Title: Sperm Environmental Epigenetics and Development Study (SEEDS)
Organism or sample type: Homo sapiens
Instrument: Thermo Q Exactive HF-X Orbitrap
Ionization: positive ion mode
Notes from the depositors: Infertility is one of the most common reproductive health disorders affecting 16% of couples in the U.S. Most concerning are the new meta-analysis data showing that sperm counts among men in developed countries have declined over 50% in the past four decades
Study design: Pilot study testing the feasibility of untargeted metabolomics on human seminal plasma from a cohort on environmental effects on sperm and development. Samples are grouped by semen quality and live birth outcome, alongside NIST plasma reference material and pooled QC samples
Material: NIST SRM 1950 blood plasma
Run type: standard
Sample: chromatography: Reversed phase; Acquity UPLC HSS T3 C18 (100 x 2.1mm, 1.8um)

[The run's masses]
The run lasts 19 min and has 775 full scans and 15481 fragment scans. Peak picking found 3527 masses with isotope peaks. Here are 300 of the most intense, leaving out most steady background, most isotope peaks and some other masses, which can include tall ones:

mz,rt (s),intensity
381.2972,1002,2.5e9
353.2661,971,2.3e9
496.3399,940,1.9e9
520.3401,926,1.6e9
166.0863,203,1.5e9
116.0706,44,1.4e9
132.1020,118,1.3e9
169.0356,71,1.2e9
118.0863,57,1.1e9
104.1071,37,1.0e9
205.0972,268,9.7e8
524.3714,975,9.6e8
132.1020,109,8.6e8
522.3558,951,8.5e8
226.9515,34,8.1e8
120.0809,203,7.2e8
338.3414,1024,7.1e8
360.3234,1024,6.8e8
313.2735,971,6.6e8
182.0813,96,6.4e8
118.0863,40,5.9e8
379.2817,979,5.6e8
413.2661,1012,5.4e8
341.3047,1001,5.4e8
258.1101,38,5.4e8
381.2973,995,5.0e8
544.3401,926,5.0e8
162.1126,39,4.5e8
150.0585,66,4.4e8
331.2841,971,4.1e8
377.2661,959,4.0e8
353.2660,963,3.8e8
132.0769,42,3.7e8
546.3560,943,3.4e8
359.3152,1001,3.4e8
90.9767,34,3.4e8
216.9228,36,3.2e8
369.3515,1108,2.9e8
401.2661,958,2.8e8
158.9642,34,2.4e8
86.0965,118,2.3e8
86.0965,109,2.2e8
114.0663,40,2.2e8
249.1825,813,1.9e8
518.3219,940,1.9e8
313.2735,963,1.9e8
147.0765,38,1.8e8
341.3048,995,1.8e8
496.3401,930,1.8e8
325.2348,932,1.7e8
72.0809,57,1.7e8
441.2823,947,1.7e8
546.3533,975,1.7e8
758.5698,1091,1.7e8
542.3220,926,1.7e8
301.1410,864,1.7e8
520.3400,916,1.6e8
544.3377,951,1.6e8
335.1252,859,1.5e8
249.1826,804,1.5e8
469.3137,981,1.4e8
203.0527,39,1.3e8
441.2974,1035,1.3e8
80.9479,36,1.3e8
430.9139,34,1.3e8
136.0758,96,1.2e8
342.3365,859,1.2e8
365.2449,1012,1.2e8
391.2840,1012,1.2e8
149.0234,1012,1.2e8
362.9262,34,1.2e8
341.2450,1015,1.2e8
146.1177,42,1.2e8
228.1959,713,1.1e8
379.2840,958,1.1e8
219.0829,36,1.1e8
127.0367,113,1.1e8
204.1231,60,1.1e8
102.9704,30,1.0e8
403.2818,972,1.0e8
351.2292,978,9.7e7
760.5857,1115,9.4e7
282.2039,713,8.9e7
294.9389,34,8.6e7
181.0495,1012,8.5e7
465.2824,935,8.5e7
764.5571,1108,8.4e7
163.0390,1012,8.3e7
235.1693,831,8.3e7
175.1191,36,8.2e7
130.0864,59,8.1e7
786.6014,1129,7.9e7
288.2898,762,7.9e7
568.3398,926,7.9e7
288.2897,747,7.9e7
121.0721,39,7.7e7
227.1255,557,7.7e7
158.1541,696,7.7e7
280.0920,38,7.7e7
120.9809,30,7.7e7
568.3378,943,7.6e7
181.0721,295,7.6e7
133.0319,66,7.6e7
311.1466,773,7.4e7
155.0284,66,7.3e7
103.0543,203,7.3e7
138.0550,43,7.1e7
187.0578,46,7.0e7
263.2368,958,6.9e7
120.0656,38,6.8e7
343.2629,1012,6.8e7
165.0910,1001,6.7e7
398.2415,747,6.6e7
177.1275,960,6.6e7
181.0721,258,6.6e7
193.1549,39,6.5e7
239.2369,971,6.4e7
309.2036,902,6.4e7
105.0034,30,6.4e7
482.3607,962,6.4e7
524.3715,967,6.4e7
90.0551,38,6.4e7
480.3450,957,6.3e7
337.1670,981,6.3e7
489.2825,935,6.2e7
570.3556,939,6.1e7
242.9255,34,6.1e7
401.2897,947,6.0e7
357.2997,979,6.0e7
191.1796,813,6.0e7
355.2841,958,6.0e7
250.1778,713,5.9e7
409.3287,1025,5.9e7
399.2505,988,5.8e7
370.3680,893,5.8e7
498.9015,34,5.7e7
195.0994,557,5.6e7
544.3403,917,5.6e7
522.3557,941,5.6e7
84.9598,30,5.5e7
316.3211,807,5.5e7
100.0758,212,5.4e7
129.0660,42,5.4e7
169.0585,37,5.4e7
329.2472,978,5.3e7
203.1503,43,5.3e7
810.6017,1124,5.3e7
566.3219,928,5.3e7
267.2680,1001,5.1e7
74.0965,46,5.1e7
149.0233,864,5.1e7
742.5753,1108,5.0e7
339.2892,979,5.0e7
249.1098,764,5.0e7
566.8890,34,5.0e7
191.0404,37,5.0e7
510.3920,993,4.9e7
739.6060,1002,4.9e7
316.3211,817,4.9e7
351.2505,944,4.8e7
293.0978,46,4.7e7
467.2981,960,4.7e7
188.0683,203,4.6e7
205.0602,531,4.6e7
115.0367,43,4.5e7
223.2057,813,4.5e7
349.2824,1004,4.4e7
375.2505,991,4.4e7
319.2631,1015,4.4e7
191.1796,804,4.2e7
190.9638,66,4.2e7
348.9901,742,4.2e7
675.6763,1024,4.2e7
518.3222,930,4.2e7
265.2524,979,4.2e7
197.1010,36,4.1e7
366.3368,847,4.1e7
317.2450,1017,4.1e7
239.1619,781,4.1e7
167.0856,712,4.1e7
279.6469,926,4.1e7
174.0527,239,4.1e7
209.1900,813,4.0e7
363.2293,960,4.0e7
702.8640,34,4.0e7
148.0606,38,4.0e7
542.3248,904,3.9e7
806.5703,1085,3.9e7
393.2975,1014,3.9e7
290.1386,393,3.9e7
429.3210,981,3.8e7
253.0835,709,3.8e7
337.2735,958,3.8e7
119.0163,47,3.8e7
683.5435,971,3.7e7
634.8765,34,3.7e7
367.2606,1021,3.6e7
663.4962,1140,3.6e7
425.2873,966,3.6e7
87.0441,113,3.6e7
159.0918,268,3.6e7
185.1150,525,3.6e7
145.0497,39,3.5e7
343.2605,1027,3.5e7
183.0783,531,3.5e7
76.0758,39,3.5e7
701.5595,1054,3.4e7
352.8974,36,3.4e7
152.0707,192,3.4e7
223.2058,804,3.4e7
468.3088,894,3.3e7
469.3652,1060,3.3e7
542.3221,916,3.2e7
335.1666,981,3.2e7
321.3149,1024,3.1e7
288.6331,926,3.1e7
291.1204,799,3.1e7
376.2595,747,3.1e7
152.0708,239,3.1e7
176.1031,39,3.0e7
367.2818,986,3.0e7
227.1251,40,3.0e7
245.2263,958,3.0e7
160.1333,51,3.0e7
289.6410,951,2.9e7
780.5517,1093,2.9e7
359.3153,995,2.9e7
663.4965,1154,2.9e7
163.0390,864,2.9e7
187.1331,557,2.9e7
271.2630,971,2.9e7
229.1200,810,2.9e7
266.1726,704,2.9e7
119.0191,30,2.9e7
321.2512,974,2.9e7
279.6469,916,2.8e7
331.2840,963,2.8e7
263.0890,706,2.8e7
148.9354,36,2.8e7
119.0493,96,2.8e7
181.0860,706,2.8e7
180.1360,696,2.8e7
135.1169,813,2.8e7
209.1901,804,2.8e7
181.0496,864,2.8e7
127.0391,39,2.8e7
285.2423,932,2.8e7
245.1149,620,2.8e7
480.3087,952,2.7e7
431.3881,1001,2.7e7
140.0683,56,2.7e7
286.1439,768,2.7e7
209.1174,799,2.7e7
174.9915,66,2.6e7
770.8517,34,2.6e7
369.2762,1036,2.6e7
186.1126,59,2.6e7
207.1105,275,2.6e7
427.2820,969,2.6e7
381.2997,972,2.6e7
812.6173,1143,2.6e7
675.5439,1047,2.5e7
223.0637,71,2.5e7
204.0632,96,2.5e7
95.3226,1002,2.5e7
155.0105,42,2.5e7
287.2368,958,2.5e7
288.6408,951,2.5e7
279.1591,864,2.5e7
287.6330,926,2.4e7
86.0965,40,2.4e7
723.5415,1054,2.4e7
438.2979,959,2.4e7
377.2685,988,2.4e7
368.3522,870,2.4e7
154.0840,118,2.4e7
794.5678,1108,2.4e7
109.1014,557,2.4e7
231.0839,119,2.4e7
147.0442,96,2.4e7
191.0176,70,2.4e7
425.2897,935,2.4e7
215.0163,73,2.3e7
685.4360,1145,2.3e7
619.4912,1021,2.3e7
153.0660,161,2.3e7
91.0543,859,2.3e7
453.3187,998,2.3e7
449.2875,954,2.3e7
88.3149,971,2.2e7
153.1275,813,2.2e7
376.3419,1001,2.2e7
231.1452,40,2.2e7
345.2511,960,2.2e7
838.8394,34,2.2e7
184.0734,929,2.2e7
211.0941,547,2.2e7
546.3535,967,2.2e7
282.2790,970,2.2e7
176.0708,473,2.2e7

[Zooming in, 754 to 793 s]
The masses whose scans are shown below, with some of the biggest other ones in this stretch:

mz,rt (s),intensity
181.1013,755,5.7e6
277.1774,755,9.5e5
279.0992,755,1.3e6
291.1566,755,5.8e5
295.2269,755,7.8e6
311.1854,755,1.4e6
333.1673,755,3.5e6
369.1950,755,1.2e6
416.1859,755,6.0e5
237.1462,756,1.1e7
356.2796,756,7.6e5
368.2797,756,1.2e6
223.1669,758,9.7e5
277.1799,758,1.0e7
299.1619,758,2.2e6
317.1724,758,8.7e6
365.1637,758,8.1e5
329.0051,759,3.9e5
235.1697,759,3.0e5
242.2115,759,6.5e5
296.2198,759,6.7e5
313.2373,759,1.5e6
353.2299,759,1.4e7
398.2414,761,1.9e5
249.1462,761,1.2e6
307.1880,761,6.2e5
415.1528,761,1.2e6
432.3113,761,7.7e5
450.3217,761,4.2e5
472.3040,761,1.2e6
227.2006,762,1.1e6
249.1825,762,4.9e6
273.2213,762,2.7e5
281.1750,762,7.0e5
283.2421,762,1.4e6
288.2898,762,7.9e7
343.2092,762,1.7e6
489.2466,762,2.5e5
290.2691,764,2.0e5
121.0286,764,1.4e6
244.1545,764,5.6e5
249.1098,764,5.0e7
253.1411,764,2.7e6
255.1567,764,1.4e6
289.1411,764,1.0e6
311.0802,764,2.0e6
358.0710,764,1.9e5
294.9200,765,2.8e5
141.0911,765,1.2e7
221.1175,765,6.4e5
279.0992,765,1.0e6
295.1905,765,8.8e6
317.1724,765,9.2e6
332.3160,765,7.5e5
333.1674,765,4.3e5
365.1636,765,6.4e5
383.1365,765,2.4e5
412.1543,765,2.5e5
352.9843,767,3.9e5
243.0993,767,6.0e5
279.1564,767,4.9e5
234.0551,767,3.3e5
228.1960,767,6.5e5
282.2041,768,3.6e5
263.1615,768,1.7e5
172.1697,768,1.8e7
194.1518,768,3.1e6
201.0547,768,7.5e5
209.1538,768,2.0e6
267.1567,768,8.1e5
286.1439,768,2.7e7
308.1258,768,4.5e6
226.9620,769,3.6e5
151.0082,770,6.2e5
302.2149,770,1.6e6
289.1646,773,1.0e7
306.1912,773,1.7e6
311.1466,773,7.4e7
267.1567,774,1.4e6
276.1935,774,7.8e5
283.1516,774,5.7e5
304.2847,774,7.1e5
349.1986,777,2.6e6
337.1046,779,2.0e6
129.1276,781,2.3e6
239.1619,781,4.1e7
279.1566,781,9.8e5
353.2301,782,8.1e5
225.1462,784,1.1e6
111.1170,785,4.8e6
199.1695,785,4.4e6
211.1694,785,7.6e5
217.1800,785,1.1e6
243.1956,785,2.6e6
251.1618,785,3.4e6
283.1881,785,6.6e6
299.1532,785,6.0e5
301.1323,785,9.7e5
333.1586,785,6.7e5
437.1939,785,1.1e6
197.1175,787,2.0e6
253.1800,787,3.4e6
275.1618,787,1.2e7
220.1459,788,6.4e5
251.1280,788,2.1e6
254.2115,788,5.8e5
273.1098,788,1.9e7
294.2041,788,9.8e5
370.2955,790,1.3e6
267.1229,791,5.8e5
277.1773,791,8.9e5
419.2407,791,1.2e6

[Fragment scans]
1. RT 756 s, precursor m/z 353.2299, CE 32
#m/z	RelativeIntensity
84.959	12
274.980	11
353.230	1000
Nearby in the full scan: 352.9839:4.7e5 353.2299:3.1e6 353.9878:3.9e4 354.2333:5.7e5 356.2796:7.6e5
Ion formula probably C18H34NaO5+. Another ion of the same compound would help confirm this.

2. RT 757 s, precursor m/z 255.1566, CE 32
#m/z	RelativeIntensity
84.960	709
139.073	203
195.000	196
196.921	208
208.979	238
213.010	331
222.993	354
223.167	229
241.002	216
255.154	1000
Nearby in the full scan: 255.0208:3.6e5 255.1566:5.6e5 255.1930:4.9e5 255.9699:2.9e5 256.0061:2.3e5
Unknown. The spectrum may be mixed.

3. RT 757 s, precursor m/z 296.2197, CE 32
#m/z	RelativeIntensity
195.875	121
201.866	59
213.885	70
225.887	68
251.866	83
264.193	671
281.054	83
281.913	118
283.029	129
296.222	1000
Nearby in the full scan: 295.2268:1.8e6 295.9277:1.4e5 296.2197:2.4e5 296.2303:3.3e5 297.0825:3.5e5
Reads as inorganic or metal-containing ion. This scan alone may not settle the call. The spectrum may be mixed.

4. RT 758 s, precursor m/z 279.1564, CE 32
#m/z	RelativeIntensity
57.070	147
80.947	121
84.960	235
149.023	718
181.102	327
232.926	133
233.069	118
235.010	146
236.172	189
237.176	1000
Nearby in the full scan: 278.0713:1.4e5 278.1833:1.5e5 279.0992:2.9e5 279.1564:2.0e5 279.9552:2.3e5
Small ions: 57.070 C4H9+. The spectrum may be mixed.

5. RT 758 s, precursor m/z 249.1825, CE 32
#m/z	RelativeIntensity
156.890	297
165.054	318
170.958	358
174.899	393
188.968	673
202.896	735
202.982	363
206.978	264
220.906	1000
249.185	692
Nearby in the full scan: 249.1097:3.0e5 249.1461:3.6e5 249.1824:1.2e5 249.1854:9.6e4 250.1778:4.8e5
Reads as inorganic or metal-containing ion. The spectrum may be mixed.

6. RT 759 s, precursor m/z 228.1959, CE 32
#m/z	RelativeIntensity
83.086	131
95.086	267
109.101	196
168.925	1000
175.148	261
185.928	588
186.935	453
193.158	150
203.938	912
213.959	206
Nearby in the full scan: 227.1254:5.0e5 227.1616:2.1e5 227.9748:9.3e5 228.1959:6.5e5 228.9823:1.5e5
Ion formula probably C13H26NO2+. The call may need more than this one scan. Much of the strong signal is not assigned to this ion. The spectrum may be mixed.

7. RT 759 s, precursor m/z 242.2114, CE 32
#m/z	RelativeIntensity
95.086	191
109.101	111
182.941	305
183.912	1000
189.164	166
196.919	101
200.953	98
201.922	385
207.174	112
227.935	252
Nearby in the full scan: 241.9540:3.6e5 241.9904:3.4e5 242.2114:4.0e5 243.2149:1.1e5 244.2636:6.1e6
Ion formula probably C14H28NO2+. Another ion of the same compound would help confirm this. Much of the strong signal is not assigned to this ion. The spectrum may be mixed.

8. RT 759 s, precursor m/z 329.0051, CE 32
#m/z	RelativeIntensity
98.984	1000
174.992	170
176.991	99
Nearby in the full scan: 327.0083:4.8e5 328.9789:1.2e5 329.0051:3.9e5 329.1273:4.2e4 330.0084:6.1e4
Ion formula probably C9H19Cl3O4P+. What was isolated is the M+2 isotope of that ion.

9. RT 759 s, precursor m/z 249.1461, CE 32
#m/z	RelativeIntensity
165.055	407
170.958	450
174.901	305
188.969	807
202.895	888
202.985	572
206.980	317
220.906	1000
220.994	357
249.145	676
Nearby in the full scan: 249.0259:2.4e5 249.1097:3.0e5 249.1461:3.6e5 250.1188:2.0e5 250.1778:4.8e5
Reads as inorganic or metal-containing ion. The spectrum may be mixed.

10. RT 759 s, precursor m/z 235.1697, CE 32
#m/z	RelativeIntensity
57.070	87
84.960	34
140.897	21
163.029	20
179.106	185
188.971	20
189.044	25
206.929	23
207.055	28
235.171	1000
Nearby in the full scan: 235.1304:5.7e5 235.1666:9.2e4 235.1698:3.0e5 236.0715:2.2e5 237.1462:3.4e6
Precursor loses C4H8 to 179.106. Small ions: 57.070 C4H9+. The spectrum may be mixed.

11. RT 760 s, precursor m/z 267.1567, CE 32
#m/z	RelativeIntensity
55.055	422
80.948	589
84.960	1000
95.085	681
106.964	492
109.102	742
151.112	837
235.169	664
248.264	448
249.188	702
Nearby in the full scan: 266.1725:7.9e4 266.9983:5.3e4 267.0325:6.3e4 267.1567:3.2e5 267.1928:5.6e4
Ion formula probably C13H24NaO4+. This scan alone may not settle the call.

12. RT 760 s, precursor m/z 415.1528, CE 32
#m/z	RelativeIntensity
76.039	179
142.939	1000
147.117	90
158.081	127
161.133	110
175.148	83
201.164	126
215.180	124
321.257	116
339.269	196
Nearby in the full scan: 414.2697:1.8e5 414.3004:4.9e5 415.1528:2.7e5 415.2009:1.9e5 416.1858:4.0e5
Small ions: 161.133 C12H17+, 158.081 C7H12NO3+, 147.117 C11H15+, 76.039 C2H6NO2+. The spectrum may be mixed.

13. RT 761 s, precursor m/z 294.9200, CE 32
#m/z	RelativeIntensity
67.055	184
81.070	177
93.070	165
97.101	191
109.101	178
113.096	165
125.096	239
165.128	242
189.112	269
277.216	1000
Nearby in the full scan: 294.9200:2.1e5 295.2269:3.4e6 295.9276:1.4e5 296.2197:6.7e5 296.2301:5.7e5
Reads as inorganic or metal-containing ion. This scan alone may not settle the call. The spectrum may be mixed.

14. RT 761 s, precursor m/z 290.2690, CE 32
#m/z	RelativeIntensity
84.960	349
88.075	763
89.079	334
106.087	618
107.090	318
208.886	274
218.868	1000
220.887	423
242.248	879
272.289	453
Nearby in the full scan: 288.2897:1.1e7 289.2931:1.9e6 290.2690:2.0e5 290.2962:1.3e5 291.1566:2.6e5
The ion is C16H36NO3+. This scan alone may not settle the call.

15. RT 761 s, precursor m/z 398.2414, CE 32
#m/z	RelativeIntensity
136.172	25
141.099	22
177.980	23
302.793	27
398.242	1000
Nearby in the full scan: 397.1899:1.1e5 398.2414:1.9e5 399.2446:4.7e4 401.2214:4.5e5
Ion formula probably C21H33N3NaO3+. Another ion of the same compound would help confirm this.

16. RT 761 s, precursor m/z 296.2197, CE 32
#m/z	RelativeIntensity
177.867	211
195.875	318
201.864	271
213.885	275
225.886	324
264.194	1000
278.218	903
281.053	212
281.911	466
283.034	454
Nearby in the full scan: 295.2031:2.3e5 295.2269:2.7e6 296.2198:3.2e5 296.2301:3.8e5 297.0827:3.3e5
Reads as inorganic or metal-containing ion. This scan alone may not settle the call. The spectrum may be mixed.

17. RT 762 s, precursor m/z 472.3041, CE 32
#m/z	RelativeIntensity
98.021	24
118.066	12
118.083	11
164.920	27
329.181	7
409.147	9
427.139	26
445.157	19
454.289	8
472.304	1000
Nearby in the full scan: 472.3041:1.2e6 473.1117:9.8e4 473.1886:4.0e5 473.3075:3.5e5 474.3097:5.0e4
The ion is C26H43NNaO5+. Another ion of the same compound would help confirm this.

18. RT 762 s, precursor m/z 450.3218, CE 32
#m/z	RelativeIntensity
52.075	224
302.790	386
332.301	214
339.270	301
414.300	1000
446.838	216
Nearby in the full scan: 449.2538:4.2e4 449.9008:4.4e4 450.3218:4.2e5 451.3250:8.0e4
Tentatively glycodeoxycholic acid, CC(CCC(=O)NCC(=O)O)C1CCC2C3CCC4CC(O)CCC4(C)C3CC(O)C12C (C26H43NO5, [M+H]+).

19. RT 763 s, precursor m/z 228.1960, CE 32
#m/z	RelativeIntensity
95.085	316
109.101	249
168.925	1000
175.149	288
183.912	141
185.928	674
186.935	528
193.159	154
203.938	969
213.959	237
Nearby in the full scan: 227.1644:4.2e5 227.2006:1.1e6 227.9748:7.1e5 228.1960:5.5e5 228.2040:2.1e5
Ion formula probably C13H26NO2+. The call may need more than this one scan. Much of the strong signal is not assigned to this ion. The spectrum may be mixed.

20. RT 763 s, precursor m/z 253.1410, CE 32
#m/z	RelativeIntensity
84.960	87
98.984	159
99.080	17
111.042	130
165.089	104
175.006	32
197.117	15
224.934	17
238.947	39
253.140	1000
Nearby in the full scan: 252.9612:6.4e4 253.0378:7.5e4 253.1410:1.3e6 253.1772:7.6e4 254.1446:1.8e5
Ion formula probably C12H22NaO4+. The call may need more than this one scan.
Assigned peaks: 253.140 C12H22NaO4+ precursor; 197.117 C11H17O3+; 165.089 C8H14NaO2+ loss of C4H8O2; 111.042 C4H8NaO2+ loss of C8H14O2; 99.080 C6H11O+ loss of C6H11NaO3

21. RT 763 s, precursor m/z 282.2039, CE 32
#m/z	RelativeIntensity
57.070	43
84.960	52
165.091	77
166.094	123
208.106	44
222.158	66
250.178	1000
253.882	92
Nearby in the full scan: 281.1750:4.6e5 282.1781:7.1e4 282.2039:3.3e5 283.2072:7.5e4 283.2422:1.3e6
[M+Na]+ of C14H29NO3, probably N,N-bis(2-hydroxyethyl)decanamide, CCCCCCCCCC(=O)N(CCO)CCO. Likely class: Fatty Acyls. Another ion of the same compound would help confirm this.
Assigned peaks: 250.178 C13H25NNaO2+ loss of CH4O; 57.070 C4H9+

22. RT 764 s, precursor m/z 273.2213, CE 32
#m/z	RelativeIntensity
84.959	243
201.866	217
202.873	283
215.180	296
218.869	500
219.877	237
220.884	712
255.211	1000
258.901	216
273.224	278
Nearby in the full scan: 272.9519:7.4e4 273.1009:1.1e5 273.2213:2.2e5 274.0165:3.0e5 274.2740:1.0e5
The ion is C19H29O+. Much of the strong signal is not assigned to this ion. The spectrum may be mixed.

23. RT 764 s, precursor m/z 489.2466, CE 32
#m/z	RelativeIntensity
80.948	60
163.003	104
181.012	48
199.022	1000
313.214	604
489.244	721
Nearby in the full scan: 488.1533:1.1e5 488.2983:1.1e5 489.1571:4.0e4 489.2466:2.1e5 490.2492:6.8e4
Likely Androsterone glucuronide, CC12CCC3C(CCC4CC(OC5OC(C(=O)O)C(O)C(O)C5O)CCC43C)C1CCC2=O or a close isomer (C25H38O8, [M+Na]+). Likely class: Steroids and steroid derivatives.
Assigned peaks: 489.244 C25H38NaO8+ precursor; 313.214 C19H30NaO2+ loss of C6H8O6; 199.022 C6H8NaO6+; 181.012 C6H6NaO5+

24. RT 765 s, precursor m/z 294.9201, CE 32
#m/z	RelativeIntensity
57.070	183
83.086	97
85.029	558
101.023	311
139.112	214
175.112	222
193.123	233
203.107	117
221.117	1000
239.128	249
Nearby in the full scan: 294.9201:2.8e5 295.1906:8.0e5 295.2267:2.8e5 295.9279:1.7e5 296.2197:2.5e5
Reads as inorganic or metal-containing ion. This scan alone may not settle the call. The spectrum may be mixed.

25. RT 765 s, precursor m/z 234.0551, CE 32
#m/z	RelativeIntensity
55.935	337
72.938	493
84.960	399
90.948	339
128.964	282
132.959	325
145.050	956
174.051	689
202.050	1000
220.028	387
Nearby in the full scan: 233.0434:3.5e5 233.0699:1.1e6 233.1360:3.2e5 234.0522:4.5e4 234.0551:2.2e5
Small ions: 145.050 C6H9O4+.

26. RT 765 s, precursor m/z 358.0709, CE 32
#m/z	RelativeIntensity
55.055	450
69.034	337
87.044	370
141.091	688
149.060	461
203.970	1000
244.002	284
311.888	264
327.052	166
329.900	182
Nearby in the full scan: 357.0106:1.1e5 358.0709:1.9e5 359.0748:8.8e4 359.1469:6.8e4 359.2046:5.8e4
Small ions: 141.091 C8H13O2+, 87.044 C4H7O2+, 69.034 C4H5O+, 55.055 C4H7+.

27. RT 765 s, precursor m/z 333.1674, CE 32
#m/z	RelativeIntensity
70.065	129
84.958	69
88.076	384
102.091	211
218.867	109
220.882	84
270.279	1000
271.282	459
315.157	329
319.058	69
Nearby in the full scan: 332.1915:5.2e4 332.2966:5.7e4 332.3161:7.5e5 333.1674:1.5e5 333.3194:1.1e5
Precursor loses H2O to 315.157. Small ions: 88.076 C4H10NO+, 70.065 C4H8N+. The spectrum may be mixed.

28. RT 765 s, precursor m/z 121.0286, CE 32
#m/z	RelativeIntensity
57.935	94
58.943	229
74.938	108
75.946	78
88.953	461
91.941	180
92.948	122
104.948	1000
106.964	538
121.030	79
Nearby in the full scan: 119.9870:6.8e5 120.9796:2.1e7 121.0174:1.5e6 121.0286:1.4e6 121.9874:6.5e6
Ion formula probably C7H5O2+. Much of the strong signal is not assigned to this ion. The spectrum may be mixed.

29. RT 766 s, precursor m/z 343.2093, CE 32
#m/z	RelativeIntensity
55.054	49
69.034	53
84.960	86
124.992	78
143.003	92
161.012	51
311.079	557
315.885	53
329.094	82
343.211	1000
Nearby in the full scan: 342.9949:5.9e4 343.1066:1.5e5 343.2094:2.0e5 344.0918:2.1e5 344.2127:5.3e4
Small ions: 69.034 C4H5O+, 55.054 C4H7+. The spectrum may be mixed.

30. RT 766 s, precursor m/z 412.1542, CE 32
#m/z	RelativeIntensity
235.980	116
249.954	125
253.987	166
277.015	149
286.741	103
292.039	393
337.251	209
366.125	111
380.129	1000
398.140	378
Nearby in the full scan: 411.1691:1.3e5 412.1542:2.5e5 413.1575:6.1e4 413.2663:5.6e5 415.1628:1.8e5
Precursor loses CH4O to 380.129. Ranked ion formulas (unconfirmed): C26H22NO4+ 0.58. Assuming C26H22NO4+: peaks explained: 398.140 C25H20NO4+, 380.129 C25H18NO3+.

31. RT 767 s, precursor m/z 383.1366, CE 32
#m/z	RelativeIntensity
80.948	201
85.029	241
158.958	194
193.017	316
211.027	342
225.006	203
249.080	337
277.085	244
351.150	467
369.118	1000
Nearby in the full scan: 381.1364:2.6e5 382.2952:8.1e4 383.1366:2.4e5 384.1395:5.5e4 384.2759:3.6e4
Small ions: 85.029 C4H5O2+.

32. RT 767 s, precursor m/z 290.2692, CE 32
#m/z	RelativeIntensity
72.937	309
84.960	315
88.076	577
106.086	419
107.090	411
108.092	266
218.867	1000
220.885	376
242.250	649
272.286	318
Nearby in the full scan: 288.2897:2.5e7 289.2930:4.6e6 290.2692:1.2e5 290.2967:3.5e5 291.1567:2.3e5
The ion is C16H36NO3+. This scan alone may not settle the call. The spectrum may be mixed.

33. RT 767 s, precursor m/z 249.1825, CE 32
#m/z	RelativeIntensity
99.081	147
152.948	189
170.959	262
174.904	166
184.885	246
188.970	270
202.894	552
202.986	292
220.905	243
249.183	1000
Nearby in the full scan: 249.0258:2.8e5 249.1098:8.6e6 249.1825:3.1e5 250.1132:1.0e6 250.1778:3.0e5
Reads as inorganic or metal-containing ion. The spectrum may be mixed.

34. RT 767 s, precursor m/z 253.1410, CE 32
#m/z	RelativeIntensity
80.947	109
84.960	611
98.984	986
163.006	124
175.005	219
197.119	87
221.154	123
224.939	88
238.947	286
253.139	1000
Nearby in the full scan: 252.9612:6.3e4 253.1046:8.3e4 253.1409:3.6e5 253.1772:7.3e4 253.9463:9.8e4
Unassigned. The spectrum may be mixed.

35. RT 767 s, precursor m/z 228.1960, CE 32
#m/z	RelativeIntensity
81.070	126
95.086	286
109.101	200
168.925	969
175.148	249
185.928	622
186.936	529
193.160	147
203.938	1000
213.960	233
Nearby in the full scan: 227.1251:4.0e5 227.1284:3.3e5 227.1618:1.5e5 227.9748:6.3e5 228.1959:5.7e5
Ion formula probably C13H26NO2+. The call may need more than this one scan. Much of the strong signal is not assigned to this ion. The spectrum may be mixed.

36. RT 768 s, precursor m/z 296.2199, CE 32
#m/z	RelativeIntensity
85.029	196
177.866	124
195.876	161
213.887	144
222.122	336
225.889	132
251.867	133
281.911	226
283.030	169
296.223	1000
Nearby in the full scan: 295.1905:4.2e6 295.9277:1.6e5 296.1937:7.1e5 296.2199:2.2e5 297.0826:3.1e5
Small ions: 85.029 C4H5O2+. The spectrum may be mixed.

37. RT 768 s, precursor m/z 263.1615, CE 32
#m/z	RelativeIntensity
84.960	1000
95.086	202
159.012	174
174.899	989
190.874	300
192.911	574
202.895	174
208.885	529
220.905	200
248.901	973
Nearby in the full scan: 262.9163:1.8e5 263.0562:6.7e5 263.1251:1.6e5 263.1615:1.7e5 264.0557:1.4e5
Reads as inorganic or metal-containing ion. The spectrum may be mixed.

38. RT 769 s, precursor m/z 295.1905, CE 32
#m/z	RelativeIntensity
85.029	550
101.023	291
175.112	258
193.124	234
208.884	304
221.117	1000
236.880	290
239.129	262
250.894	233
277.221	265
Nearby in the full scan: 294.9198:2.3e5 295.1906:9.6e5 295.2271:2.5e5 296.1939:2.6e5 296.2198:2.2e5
Ion C17H27O4+, likely [M+H]+ of C17H26O4; structure open. This scan alone may not settle the call.
Assigned peaks: 239.129 C13H19O4+ loss of C4H8; 221.117 C13H17O3+ loss of C4H10O; 175.112 C12H15O+ loss of C5H12O3; 101.023 C4H5O3+ loss of C13H22O; 85.029 C4H5O2+

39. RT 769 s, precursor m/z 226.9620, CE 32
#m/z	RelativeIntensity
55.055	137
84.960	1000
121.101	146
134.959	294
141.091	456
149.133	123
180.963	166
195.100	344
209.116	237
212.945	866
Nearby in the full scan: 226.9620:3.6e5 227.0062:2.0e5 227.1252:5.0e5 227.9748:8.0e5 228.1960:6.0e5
Unassigned. The spectrum may be mixed.

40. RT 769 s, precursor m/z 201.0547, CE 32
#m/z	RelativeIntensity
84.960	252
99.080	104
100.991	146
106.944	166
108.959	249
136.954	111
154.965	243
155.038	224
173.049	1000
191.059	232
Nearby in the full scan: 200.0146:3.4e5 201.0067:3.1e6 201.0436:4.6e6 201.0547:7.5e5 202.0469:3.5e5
Ion formula probably C12H9O3+. The call may need more than this one scan. Much of the strong signal is not assigned to this ion. The spectrum may be mixed.

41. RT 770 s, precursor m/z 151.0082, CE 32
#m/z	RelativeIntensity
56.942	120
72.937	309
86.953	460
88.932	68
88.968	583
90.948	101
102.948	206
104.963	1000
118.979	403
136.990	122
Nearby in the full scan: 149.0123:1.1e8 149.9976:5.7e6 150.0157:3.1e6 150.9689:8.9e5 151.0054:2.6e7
Reads as inorganic or metal-containing ion.

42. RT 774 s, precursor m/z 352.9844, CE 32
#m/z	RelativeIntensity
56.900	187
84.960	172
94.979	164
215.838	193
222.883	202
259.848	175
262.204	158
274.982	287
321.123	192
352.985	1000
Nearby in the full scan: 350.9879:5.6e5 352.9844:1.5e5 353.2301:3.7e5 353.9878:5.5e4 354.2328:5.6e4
Reads as inorganic or metal-containing ion. The spectrum may be mixed.

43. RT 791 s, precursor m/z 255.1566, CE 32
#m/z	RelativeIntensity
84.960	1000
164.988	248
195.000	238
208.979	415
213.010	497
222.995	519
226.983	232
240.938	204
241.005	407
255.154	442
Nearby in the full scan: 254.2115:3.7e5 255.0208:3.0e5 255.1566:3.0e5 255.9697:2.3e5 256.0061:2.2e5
No annotation. The spectrum may be mixed.

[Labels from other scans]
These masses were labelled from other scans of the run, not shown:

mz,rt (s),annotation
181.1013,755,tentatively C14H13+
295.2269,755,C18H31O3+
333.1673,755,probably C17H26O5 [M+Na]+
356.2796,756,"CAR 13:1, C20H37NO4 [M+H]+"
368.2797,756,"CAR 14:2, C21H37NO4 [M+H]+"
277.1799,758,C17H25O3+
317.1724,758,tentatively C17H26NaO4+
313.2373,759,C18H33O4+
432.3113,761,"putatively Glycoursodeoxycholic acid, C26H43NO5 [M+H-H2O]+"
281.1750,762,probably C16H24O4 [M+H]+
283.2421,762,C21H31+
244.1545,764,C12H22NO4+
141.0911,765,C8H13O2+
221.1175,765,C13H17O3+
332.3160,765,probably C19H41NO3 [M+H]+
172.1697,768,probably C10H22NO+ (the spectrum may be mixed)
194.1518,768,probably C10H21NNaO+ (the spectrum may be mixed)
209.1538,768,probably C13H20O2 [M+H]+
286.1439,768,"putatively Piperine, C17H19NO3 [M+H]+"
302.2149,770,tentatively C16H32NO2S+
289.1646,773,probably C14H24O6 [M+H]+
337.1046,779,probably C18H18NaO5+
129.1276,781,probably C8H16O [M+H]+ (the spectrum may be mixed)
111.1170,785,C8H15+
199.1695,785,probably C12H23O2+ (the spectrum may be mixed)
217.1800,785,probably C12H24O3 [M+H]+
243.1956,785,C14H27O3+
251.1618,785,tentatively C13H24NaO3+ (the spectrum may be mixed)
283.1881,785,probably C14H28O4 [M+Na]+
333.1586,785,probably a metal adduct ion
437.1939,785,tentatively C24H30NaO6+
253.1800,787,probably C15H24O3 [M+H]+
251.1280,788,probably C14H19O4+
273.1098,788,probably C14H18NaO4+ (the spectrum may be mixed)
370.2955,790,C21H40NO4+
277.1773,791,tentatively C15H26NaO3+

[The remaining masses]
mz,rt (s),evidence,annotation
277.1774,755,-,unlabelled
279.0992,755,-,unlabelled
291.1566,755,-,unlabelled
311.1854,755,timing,probably [M+H]+ of the molecule that gives 333.1673 (C17H26O5)
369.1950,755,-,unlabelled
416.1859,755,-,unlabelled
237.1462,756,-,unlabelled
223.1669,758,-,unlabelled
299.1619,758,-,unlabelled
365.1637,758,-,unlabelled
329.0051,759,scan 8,perhaps an isotope peak of C9H19Cl3O4P+
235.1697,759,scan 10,unlabelled
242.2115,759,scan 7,tentatively C14H28NO2+ (the spectrum may be mixed)
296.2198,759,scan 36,unlabelled
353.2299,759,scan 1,tentatively C18H34NaO5+
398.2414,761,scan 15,tentatively C21H33N3NaO3+
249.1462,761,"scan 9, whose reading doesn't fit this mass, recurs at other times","unlabelled (perhaps background, or a peak's tail)"
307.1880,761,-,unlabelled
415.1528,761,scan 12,unlabelled
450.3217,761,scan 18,"tentatively glycodeoxycholic acid, C26H43NO5 [M+H]+"
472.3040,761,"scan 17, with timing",probably [M+Na]+ of the molecule that gives 450.3217 (tentatively glycodeoxycholic acid)
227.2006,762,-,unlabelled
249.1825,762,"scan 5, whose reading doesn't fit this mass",unlabelled
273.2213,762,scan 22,probably C19H29O+ (the spectrum may be mixed)
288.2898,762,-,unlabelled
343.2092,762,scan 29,unlabelled
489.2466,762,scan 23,"likely Androsterone glucuronide or an isomer, C25H38O8 [M+Na]+"
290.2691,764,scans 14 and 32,probably C16H36NO3+
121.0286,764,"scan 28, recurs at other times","tentatively C7H5O2+ (the spectrum may be mixed) (perhaps background, or a peak's tail)"
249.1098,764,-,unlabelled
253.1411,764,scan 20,tentatively C12H22NaO4+
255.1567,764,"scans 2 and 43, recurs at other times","unlabelled (perhaps background, or a peak's tail)"
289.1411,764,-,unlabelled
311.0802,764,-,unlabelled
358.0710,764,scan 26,unlabelled
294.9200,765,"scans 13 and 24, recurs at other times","probably an inorganic or metal-containing ion (perhaps background, or a peak's tail)"
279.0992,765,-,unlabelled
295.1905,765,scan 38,probably C17H26O4 [M+H]+
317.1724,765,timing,probably [M+Na]+ of the molecule that gives 295.1905 (C17H26O4)
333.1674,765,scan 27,unlabelled
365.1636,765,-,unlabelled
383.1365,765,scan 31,unlabelled
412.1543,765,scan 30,unlabelled
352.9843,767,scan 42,probably an inorganic or metal-containing ion
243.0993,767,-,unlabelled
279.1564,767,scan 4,unlabelled
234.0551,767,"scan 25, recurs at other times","unlabelled (perhaps background, or a peak's tail)"
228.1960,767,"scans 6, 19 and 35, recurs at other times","tentatively C13H26NO2+ (the spectrum may be mixed) (perhaps background, or a peak's tail)"
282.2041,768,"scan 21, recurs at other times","likely N,N-bis(2-hydroxyethyl)decanamide, C14H29NO3 [M+Na]+, usually a lab contaminant (perhaps background, or a peak's tail)"
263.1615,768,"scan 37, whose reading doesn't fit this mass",unlabelled
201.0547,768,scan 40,tentatively C12H9O3+ (the spectrum may be mixed)
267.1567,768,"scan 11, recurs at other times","tentatively C13H24NaO4+ (perhaps background, or a peak's tail)"
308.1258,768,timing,probably [M+Na]+ of the molecule that gives 286.1439 (putatively Piperine)
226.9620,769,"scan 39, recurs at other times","unlabelled (perhaps background, or a peak's tail)"
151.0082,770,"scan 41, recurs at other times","probably an inorganic or metal-containing ion (perhaps background, or a peak's tail)"
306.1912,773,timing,probably [M+NH4]+ of the molecule that gives 289.1646 (C14H24O6)
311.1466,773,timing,probably [M+Na]+ of the molecule that gives 289.1646 (C14H24O6)
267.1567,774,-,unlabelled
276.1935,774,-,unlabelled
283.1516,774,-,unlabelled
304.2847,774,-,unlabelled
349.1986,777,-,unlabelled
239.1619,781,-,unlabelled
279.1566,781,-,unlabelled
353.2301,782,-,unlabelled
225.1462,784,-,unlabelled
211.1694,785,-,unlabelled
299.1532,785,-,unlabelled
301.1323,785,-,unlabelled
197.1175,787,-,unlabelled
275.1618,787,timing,probably [M+Na]+ of the molecule that gives 253.1800 (C15H24O3)
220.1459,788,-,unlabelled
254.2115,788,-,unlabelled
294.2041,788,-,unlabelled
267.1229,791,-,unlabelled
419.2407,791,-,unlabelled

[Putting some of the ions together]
- At 755 s, 2 masses probably come from one molecule, C17H26O5: 333.1673 [M+Na]+ and 311.1854 [M+H]+.
- At 761 s, 2 masses probably come from one molecule, tentatively glycodeoxycholic acid (C26H43NO5): 450.3217 [M+H]+ and 472.3040 [M+Na]+.
- At 765 s, 2 masses probably come from one molecule, C17H26O4: 295.1905 [M+H]+ and 317.1724 [M+Na]+.
- At 768 s, 2 masses probably come from one molecule, putatively Piperine (C17H19NO3): 286.1439 [M+H]+ and 308.1258 [M+Na]+.
- At 773 s, 3 masses probably come from one molecule, C14H24O6: 289.1646 [M+H]+, 311.1466 [M+Na]+ and 306.1912 [M+NH4]+.
- At 787 s, 2 masses probably come from one molecule, C15H24O3: 253.1800 [M+H]+ and 275.1618 [M+Na]+.